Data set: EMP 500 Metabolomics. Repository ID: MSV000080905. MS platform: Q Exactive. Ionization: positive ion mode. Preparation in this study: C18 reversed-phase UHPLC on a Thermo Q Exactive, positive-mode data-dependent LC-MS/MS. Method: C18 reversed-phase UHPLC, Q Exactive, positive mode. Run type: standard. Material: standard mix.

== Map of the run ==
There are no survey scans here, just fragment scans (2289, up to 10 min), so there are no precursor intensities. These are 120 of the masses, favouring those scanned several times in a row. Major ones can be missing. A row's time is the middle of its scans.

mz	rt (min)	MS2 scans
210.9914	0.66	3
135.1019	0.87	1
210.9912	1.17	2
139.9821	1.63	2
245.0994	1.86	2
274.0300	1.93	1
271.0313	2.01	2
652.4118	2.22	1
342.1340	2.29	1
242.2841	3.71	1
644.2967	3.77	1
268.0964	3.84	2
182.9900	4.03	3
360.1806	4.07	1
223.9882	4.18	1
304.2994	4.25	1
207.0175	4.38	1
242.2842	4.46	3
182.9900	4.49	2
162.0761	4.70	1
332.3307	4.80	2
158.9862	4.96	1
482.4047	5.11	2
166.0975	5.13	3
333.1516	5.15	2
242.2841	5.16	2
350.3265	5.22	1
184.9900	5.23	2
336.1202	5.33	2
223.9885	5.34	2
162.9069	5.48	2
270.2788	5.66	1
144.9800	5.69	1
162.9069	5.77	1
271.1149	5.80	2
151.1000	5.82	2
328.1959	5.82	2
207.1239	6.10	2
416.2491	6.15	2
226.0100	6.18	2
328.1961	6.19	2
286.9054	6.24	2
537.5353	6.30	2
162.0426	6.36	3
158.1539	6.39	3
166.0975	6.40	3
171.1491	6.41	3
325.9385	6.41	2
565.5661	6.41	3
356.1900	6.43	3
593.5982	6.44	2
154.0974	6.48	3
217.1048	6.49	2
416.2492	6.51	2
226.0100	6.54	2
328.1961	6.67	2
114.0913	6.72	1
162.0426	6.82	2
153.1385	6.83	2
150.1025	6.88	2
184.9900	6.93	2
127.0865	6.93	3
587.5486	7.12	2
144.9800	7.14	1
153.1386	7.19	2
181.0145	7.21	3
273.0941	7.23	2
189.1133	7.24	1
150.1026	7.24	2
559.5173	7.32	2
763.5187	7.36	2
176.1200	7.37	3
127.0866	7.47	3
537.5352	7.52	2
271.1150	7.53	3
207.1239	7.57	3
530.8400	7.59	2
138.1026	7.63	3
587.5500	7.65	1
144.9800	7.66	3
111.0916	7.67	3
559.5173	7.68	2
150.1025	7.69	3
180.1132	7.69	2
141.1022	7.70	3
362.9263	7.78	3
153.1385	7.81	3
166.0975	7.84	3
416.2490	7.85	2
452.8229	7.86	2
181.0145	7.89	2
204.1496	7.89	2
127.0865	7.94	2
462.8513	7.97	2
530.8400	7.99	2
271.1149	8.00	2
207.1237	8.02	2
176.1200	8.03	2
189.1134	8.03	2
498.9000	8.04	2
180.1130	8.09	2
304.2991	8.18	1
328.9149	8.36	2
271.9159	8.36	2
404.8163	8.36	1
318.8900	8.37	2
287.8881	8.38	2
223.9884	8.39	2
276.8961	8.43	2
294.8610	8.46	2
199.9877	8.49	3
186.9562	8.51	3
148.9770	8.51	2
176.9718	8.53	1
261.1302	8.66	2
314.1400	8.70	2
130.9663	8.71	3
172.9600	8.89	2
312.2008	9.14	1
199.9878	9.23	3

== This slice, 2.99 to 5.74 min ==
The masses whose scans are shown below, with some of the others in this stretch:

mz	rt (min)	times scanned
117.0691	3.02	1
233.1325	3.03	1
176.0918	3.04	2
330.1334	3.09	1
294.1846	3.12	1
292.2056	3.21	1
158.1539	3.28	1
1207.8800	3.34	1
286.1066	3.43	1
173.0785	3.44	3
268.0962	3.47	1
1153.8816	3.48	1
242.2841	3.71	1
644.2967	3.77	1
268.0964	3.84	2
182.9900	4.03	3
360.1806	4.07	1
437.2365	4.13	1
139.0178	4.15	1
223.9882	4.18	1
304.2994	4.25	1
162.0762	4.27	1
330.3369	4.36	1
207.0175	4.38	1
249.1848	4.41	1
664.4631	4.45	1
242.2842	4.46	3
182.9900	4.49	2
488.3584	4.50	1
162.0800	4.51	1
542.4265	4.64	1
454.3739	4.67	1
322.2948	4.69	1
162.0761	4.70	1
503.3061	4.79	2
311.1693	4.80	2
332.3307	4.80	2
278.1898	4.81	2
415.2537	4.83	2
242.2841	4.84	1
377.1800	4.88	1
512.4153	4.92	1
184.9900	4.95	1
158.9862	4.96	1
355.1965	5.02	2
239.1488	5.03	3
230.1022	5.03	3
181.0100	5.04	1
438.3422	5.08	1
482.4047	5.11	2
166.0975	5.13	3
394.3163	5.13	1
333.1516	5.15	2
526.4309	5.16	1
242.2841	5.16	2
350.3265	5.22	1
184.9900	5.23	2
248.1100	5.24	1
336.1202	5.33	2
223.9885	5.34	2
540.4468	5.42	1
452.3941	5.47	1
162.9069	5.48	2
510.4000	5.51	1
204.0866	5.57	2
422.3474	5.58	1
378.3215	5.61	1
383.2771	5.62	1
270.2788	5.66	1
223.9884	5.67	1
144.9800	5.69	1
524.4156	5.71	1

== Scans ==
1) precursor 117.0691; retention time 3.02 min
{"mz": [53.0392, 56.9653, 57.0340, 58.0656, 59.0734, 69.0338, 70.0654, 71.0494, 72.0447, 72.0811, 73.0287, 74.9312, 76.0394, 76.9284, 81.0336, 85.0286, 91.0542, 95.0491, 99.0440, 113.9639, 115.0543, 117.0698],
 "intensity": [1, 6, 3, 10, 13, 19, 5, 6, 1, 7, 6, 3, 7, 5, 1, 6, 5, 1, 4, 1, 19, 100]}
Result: By mass alone: 115.0543 C9H7+, 91.0542 C7H7+, 53.0392 C4H5+. Possible markers: 91.0542 (benzyl or tropylium).

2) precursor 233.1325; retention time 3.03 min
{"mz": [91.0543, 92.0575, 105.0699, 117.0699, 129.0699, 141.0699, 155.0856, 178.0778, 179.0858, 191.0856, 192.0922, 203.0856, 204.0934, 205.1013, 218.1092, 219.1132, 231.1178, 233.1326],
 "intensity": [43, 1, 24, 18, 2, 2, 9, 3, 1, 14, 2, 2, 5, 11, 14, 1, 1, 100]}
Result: Ion formula C18H17+; adduct and structure open. (p = 1.00).
Peak formulas, by exact mass:
  m/z 91.0543 C7H7+
  m/z 105.0699 C8H9+
  m/z 117.0699 C9H9+
  m/z 129.0699 C10H9+
  m/z 155.0856 C12H11+
  m/z 191.0856 C15H11+
  m/z 203.0856 C16H11+
  m/z 204.0934 C16H12+•
  m/z 205.1013 C16H13+
  m/z 218.1092 C17H14+•
  m/z 233.1326 C18H17+ precursor

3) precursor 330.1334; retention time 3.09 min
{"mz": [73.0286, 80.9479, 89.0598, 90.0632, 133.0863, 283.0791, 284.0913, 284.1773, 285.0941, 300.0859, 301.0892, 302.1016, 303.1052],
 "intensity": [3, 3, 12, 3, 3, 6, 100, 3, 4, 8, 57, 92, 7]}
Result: Ion C18H20NO5+, likely [M+H]+ of C18H19NO5; structure open. (p = 0.93).
Peak formulas, by exact mass:
  m/z 284.0913 C16H14NO4+
  m/z 300.0859 C16H14NO5+
  m/z 302.1016 C16H16NO5+

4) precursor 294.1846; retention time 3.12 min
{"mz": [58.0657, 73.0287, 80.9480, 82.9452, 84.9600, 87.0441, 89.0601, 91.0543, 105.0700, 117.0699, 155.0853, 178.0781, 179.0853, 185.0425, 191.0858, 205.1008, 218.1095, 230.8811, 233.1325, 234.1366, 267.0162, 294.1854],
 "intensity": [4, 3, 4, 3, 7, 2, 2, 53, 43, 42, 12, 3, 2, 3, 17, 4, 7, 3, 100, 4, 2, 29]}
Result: Ion formula C20H24NO+; adduct and structure open. (p = 1.00). Likely class: Dibenzocycloheptenes.
Peak formulas, by exact mass:
  m/z 91.0543 C7H7+
  m/z 105.0700 C8H9+
  m/z 117.0699 C9H9+
  m/z 155.0853 C12H11+
  m/z 191.0858 C15H11+
  m/z 205.1008 C16H13+
  m/z 233.1325 C18H17+
  m/z 294.1854 C20H24NO+ precursor

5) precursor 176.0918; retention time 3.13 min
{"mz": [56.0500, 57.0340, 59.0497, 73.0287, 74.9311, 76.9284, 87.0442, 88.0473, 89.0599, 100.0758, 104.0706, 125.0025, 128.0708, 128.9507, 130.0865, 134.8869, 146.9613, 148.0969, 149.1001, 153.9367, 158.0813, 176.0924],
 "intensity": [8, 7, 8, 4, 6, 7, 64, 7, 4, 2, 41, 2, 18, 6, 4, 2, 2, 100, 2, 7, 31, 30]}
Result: Ion formula probably C7H14NO4+. This scan alone may not settle the call. (p = 0.88).
Peak formulas, by exact mass:
  m/z 56.0500 C3H6N+
  m/z 57.0340 C3H5O+
  m/z 59.0497 C3H7O+
  m/z 73.0287 C3H5O2+
  m/z 87.0442 C4H7O2+
  m/z 89.0599 C4H9O2+
  m/z 104.0706 C4H10NO2+
  m/z 128.0708 C6H10NO2+
  m/z 130.0865 C6H12NO2+
  m/z 148.0969 C6H14NO3+
  m/z 158.0813 C7H12NO3+
  m/z 176.0924 C7H14NO4+ precursor

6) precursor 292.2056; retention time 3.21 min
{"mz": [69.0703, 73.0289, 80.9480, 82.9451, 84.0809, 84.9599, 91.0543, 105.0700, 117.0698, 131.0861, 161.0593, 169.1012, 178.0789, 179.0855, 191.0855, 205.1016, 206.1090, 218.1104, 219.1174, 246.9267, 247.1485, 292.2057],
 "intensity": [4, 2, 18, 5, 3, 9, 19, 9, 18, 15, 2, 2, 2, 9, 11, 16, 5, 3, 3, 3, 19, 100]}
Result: Ion C21H26N+, likely [M+H]+ of C21H25N; structure open. (p = 0.97).
Peak formulas, by exact mass:
  m/z 69.0703 C5H9+
  m/z 84.0809 C5H10N+
  m/z 91.0543 C7H7+
  m/z 105.0700 C8H9+
  m/z 117.0698 C9H9+
  m/z 131.0861 C10H11+
  m/z 169.1012 C13H13+
  m/z 179.0855 C14H11+
  m/z 191.0855 C15H11+
  m/z 205.1016 C16H13+
  m/z 206.1090 C16H14+•
  m/z 219.1174 C17H15+
  m/z 247.1485 C19H19+
  m/z 292.2057 C21H26N+ precursor

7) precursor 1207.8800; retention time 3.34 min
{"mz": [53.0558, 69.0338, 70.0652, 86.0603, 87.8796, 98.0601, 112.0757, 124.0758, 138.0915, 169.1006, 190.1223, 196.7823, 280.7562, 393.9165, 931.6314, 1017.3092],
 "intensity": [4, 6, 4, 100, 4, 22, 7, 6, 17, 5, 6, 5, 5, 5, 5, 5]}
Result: By mass alone: 169.1006 C13H13+, 124.0758 C7H10NO+, 86.0603 C4H8NO+, 69.0338 C4H5O+.

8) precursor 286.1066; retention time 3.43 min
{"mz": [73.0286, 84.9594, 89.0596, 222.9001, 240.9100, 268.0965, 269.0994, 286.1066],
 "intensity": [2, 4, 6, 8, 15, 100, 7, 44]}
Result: Likely Coumarin 343, O=C(O)c1cc2cc3c4c(c2oc1=O)CCCN4CCC3 (C16H15NO4, [M+H]+). (p = 0.74). Likely class: Coumarins and derivatives.
Chance of each structure for C16H15NO4 [M+H]+:
  Coumarin 343, O=C(O)c1cc2cc3c4c(c2oc1=O)CCCN4CCC3, p=74%
  not listed, p=26%
Peak formulas, by exact mass:
  m/z 268.0965 C16H14NO3+
  m/z 286.1066 C16H16NO4+ precursor

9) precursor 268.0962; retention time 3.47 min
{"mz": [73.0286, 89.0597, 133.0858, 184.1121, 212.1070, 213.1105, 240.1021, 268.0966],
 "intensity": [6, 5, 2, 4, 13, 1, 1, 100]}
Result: Comes out with scan 8, and together they fit one molecule, C16H15NO4, as [M+H]+ there and [M+H-H2O]+ here. So this ion is probably C16H14NO3+.
Peak formulas, by exact mass:
  m/z 73.0286 C3H5O2+
  m/z 184.1121 C13H14N+
  m/z 212.1070 C14H14NO+
  m/z 240.1021 C15H14NO2+
  m/z 268.0966 C16H14NO3+ precursor

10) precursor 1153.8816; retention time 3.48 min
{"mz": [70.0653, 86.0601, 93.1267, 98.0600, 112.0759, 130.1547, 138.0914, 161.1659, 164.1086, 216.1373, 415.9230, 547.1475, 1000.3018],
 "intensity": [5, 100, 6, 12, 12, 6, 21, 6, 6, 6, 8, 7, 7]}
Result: By mass alone: 112.0759 C6H10NO+, 86.0601 C4H8NO+.

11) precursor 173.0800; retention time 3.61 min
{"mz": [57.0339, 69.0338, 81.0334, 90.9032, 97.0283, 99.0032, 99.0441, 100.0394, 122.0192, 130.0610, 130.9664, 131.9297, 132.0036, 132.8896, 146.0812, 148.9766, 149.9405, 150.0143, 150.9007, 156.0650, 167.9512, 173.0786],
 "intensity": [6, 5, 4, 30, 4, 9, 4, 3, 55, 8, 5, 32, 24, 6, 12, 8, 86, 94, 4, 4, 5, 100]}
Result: By mass alone: 57.0339 C3H5O+.

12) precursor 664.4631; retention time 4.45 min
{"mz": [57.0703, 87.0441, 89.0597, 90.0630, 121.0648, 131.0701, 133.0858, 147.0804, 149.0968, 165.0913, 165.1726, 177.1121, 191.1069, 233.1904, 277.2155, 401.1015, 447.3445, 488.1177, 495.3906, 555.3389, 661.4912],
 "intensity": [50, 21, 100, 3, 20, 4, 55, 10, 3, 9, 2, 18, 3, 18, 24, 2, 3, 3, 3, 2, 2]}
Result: Ion C34H66NO11+, likely [M+NH4]+ of C34H62O11; structure open. (p = 0.98).
Chance of each structure for C34H62O11 [M+NH4]+:
  Oxtoxynol-10, CC(C)(C)CC(C)(C)c1ccc(OCCOCCOCCOCCOCCOCCOCCOCCOCCOCCO)cc1, p=48%
  CCCCCCCCc1ccc(OCCOCCOCCOCCOCCOCCOCCOCCOCCOCCO)cc1, p=10%
  not listed, p=42%
Peak formulas, by exact mass:
  m/z 57.0703 C4H9+
  m/z 87.0441 C4H7O2+
  m/z 89.0597 C4H9O2+
  m/z 121.0648 C8H9O+
  m/z 131.0701 C6H11O3+
  m/z 147.0804 C10H11O+
  m/z 165.0913 C10H13O2+
  m/z 177.1121 C8H17O4+
  m/z 233.1904 C16H25O+
  m/z 277.2155 C18H29O2+

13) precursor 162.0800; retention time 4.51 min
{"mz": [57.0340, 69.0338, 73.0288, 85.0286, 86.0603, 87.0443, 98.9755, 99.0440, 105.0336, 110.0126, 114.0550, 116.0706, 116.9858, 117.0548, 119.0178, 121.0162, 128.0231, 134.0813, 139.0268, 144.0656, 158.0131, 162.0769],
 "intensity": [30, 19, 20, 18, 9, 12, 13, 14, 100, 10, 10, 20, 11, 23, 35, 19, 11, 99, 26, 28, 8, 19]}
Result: Unassigned.

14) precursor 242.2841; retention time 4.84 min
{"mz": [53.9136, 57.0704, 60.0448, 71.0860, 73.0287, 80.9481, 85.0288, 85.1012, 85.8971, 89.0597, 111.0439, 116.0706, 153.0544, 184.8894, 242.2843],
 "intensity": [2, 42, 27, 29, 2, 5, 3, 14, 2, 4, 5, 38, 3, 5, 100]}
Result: Ion formula C16H36N+; adduct and structure open. (p = 0.99). Likely class: Organonitrogen compounds.
Peak formulas, by exact mass:
  m/z 57.0704 C4H9+
  m/z 71.0860 C5H11+
  m/z 85.1012 C6H13+
  m/z 242.2843 C16H36N+ precursor

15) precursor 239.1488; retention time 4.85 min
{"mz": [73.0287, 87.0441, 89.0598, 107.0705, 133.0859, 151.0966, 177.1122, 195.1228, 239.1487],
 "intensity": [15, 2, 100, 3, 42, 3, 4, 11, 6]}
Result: Ion formula C10H23O6+; adduct and structure open. (p = 1.00). Likely class: Organooxygen compounds. Possibly formed in the source.
Peak formulas, by exact mass:
  m/z 73.0287 C3H5O2+
  m/z 89.0598 C4H9O2+
  m/z 195.1228 C8H19O5+
  m/z 239.1487 C10H23O6+ precursor

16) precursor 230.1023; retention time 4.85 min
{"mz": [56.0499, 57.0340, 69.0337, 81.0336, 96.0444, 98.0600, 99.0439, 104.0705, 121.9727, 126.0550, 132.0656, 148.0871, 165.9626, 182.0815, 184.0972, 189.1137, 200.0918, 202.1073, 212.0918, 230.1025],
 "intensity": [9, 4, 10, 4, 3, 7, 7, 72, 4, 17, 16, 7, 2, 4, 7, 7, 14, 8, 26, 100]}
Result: Ion formula C10H16NO5+; adduct and structure open. (p = 0.99).
Peak formulas, by exact mass:
  m/z 56.0499 C3H6N+
  m/z 57.0340 C3H5O+
  m/z 69.0337 C4H5O+
  m/z 81.0336 C5H5O+
  m/z 96.0444 C5H6NO+
  m/z 98.0600 C5H8NO+
  m/z 99.0439 C5H7O2+
  m/z 104.0705 C4H10NO2+
  m/z 126.0550 C6H8NO2+
  m/z 132.0656 C5H10NO3+
  m/z 182.0815 C9H12NO3+
  m/z 184.0972 C9H14NO3+
  m/z 200.0918 C9H14NO4+
  m/z 202.1073 C9H16NO4+
  m/z 212.0918 C10H14NO4+
  m/z 230.1025 C10H16NO5+ precursor

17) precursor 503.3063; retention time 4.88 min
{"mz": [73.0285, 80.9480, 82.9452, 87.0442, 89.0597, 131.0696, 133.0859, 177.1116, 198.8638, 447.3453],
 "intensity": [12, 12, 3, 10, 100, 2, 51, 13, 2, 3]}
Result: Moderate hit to undecaethylene glycol, OCCOCCOCCOCCOCCOCCOCCOCCOCCOCCOCCO; C22H46O12 as [M+H]+. The formula is firmer than the structure. Class: Organic oxygen compounds > Organooxygen compounds.
Peak formulas, by exact mass:
  m/z 87.0442 C4H7O2+
  m/z 89.0597 C4H9O2+
  m/z 131.0696 C6H11O3+
  m/z 177.1116 C8H17O4+

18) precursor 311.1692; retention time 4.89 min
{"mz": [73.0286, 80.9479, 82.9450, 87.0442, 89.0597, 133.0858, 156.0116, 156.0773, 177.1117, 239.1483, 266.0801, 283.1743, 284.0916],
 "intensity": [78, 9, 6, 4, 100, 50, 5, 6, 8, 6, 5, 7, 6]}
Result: Ion C13H27O8+, likely [M+H]+ of C13H26O8; structure open. (p = 0.97). Likely class: Carboxylic acids and derivatives.
Chance of each structure for C13H26O8 [M+H]+:
  O=COCCOCCOCCOCCOCCOCCO, p=58%
  O=C(O)CCOCCOCCOCCOCCOCCO, p=3%
  not listed, p=39%
Peak formulas, by exact mass:
  m/z 73.0286 C3H5O2+
  m/z 89.0597 C4H9O2+
  m/z 177.1117 C8H17O4+
  m/z 239.1483 C10H23O6+
  m/z 283.1743 C12H27O7+

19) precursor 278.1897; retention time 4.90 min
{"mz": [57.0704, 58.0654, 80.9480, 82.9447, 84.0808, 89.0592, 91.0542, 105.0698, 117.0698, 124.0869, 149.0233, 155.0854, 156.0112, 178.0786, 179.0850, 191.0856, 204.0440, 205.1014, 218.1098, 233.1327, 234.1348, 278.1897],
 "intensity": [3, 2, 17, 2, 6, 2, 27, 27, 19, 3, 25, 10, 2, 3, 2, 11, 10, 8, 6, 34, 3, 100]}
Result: Ion formula C20H24N+; adduct and structure open. (p = 1.00). Likely class: Dibenzocycloheptenes.
Peak formulas, by exact mass:
  m/z 57.0704 C4H9+
  m/z 58.0654 C3H8N+
  m/z 84.0808 C5H10N+
  m/z 91.0542 C7H7+
  m/z 105.0698 C8H9+
  m/z 117.0698 C9H9+
  m/z 155.0854 C12H11+
  m/z 179.0850 C14H11+
  m/z 191.0856 C15H11+
  m/z 205.1014 C16H13+
  m/z 218.1098 C17H14+•
  m/z 233.1327 C18H17+
  m/z 278.1897 C20H24N+ precursor

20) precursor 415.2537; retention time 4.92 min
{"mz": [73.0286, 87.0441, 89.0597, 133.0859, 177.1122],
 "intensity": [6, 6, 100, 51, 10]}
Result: C18H38O10, [M+H]+: Nonaethylene glycol or an isomer (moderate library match). OCCOCCOCCOCCOCCOCCOCCOCCOCCO. (Organooxygen compounds).
Peak formulas, by exact mass:
  m/z 87.0441 C4H7O2+
  m/z 89.0597 C4H9O2+
  m/z 177.1122 C8H17O4+

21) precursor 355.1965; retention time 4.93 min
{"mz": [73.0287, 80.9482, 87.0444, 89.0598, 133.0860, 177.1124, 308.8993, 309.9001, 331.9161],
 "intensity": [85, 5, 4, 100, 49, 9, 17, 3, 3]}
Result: Ion C15H31O9+, likely [M+H]+ of C15H30O9; structure open. (p = 0.98). Likely class: Carboxylic acids and derivatives.
Chance of each structure for C15H30O9 [M+H]+:
  O=COCCOCCOCCOCCOCCOCCOCCO (in silico), p=22%
  not listed, p=78%
Peak formulas, by exact mass:
  m/z 73.0287 C3H5O2+
  m/z 89.0598 C4H9O2+
  m/z 177.1124 C8H17O4+

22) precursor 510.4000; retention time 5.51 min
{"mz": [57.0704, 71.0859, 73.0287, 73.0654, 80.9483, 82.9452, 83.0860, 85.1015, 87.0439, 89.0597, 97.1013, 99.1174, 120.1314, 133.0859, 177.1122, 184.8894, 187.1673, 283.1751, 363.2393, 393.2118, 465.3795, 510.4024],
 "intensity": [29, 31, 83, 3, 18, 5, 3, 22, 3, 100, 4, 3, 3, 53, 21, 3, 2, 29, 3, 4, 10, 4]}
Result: Ion C26H56NO8+, likely [M+NH4]+ of C26H52O8; structure open. (p = 0.97). Likely class: Carboxylic acids and derivatives.
Chance of each structure for C26H52O8 [M+NH4]+:
  CCCCCCCCCCCCCOCCOCCOCCOCCOCCOCCOC=O (in silico), p=5%
  CCCCCCCCCCCCCC(=O)OCCOCCOCCOCCOCCOCCO, p=5%
  not listed, p=90%
Peak formulas, by exact mass:
  m/z 57.0704 C4H9+
  m/z 71.0859 C5H11+
  m/z 73.0287 C3H5O2+
  m/z 85.1015 C6H13+
  m/z 89.0597 C4H9O2+
  m/z 177.1122 C8H17O4+
  m/z 283.1751 C12H27O7+
  m/z 465.3795 C25H53O7+
  m/z 510.4024 C26H56NO8+ precursor

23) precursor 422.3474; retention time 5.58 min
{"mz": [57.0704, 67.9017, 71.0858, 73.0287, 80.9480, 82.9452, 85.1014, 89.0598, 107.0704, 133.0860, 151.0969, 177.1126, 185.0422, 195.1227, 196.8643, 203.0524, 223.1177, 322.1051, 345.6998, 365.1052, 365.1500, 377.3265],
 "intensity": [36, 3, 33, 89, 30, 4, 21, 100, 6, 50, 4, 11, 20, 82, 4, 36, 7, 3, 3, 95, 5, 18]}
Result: Ion C22H48NO6+, likely [M+NH4]+ of C22H44O6; structure open. (p = 0.92). Likely class: Carboxylic acids and derivatives.
Peak formulas, by exact mass:
  m/z 57.0704 C4H9+
  m/z 71.0858 C5H11+
  m/z 73.0287 C3H5O2+
  m/z 85.1014 C6H13+
  m/z 107.0704 C4H11O3+
  m/z 151.0969 C6H15O4+
  m/z 195.1227 C8H19O5+
  m/z 223.1177 C9H19O6+
  m/z 377.3265 C21H45O5+

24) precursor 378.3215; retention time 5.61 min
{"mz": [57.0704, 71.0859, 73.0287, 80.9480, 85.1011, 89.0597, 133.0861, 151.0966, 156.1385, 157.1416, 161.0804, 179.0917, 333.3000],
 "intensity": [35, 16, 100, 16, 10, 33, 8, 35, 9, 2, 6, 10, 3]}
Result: Ion C20H44NO5+, likely [M+NH4]+ of C20H40O5; structure open. (p = 0.96).
Chance of each structure for C20H40O5 [M+NH4]+:
  CCCCCCCCCCCCCOCCOCCOCCOC=O (in silico), p=17%
  not listed, p=83%
Peak formulas, by exact mass:
  m/z 57.0704 C4H9+
  m/z 71.0859 C5H11+
  m/z 73.0287 C3H5O2+
  m/z 85.1011 C6H13+
  m/z 151.0966 C6H15O4+
  m/z 156.1385 C9H18NO+
  m/z 161.0804 C7H13O4+
  m/z 179.0917 C7H15O5+

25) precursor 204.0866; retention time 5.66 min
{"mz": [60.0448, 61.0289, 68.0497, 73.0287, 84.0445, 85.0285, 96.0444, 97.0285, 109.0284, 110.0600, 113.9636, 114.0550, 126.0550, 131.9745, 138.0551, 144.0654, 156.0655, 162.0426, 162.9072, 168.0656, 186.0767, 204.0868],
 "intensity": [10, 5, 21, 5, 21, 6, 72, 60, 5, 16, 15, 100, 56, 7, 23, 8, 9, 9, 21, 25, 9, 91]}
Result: Ion formula C8H14NO5+; adduct and structure open. (p = 1.00).
Peak formulas, by exact mass:
  m/z 60.0448 C2H6NO+
  m/z 61.0289 C2H5O2+
  m/z 68.0497 C4H6N+
  m/z 73.0287 C3H5O2+
  m/z 84.0445 C4H6NO+
  m/z 85.0285 C4H5O2+
  m/z 96.0444 C5H6NO+
  m/z 97.0285 C5H5O2+
  m/z 109.0284 C6H5O2+
  m/z 110.0600 C6H8NO+
  m/z 114.0550 C5H8NO2+
  m/z 126.0550 C6H8NO2+
  m/z 138.0551 C7H8NO2+
  m/z 144.0654 C6H10NO3+
  m/z 156.0655 C7H10NO3+
  m/z 168.0656 C8H10NO3+
  m/z 186.0767 C8H12NO4+
  m/z 204.0868 C8H14NO5+ precursor

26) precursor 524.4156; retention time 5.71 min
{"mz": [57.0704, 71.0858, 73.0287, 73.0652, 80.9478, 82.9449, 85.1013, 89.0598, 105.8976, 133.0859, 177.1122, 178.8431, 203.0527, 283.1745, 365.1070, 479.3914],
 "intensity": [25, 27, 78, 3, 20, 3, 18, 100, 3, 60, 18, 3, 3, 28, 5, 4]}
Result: Ion C27H58NO8+, likely [M+NH4]+ of C27H54O8; structure open. (p = 0.96). Likely class: Carboxylic acids and derivatives.
Chance of each structure for C27H54O8 [M+NH4]+:
  CCCCCCCCCCCCCCOCCOCCOCCOCCOCCOCCOC=O (in silico), p=14%
  not listed, p=86%
Peak formulas, by exact mass:
  m/z 57.0704 C4H9+
  m/z 71.0858 C5H11+
  m/z 73.0287 C3H5O2+
  m/z 85.1013 C6H13+
  m/z 283.1745 C12H27O7+

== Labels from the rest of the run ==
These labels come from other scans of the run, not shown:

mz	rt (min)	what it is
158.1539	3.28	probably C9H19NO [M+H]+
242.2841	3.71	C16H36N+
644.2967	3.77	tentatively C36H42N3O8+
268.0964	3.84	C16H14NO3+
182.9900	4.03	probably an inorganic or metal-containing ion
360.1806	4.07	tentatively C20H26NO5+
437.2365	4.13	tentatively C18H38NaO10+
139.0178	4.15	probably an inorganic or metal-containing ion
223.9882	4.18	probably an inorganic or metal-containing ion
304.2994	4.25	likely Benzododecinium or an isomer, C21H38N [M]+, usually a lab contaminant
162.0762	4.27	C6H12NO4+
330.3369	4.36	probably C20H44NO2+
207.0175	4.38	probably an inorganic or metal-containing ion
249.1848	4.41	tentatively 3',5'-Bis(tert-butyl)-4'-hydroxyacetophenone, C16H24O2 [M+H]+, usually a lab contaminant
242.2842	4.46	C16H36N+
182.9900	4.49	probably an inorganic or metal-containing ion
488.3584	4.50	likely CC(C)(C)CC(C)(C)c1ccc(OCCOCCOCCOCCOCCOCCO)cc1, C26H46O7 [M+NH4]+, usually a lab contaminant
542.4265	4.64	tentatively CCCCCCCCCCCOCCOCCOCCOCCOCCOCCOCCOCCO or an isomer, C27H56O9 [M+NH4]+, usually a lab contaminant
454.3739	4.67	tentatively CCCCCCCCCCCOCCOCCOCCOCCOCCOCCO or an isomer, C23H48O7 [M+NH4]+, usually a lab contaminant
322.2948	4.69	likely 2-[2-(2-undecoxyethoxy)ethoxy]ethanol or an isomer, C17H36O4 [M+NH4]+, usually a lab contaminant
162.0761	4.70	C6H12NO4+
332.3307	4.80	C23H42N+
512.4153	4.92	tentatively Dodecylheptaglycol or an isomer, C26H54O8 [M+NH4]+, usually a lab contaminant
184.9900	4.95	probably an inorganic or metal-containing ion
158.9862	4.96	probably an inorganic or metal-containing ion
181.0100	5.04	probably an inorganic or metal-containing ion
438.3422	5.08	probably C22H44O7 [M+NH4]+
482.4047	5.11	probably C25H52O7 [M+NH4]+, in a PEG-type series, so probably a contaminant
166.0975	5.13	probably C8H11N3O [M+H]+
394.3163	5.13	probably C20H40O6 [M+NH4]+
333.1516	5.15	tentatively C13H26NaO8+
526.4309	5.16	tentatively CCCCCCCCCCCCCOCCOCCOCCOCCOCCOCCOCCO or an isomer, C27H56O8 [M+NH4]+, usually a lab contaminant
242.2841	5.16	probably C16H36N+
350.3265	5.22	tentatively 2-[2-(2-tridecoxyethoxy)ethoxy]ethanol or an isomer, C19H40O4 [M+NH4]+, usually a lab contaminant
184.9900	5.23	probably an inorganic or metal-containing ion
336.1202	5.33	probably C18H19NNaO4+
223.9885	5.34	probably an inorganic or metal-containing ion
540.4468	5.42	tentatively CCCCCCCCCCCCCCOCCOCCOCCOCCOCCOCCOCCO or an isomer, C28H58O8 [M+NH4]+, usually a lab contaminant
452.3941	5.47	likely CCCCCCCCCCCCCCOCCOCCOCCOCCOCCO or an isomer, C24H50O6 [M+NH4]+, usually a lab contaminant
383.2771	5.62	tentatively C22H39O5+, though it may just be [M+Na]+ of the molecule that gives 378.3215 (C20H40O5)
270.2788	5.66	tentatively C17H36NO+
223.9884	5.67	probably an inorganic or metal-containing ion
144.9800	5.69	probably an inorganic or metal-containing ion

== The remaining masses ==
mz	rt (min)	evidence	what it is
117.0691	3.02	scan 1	unassigned
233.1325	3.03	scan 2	C18H17+
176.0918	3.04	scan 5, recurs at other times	tentatively C7H14NO4+ (perhaps background, or a peak's tail)
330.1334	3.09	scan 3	probably C18H19NO5 [M+H]+
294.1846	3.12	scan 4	C20H24NO+
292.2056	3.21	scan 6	probably C21H25N [M+H]+
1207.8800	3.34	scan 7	unassigned
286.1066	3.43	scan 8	likely Coumarin 343, C16H15NO4 [M+H]+, usually a lab contaminant
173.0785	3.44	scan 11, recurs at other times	unassigned (perhaps background, or a peak's tail)
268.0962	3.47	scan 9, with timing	probably [M+H-H2O]+ of the molecule that gives 286.1066 (likely Coumarin 343), usually a lab contaminant
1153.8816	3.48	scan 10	unassigned
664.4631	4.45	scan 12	probably C34H62O11 [M+NH4]+
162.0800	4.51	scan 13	unassigned
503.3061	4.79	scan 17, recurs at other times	tentatively undecaethylene glycol or an isomer, C22H46O12 [M+H]+, usually a lab contaminant (perhaps background, or a peak's tail)
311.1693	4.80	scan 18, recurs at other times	probably C13H26O8 [M+H]+ (perhaps background, or a peak's tail)
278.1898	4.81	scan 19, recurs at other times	C20H24N+ (perhaps background, or a peak's tail)
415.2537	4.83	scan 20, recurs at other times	tentatively Nonaethylene glycol or an isomer, C18H38O10 [M+H]+, usually a lab contaminant (perhaps background, or a peak's tail)
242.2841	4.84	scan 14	C16H36N+
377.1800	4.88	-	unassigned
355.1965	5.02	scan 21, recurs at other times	probably C15H30O9 [M+H]+ (perhaps background, or a peak's tail)
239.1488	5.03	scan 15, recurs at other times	C10H23O6+ (perhaps background, or a peak's tail)
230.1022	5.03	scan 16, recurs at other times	C10H16NO5+ (perhaps background, or a peak's tail)
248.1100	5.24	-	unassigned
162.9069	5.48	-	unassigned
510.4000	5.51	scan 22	probably C26H52O8 [M+NH4]+
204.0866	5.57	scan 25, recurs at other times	C8H14NO5+ (perhaps background, or a peak's tail)
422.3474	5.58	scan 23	probably C22H44O6 [M+NH4]+
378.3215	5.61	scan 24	probably C20H40O5 [M+NH4]+
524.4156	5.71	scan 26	probably C27H54O8 [M+NH4]+

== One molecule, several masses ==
- At 3.43 min, 2 masses probably come from one molecule, likely Coumarin 343 (C16H15NO4), usually a lab contaminant: 286.1066 [M+H]+ and 268.0962 [M+H-H2O]+.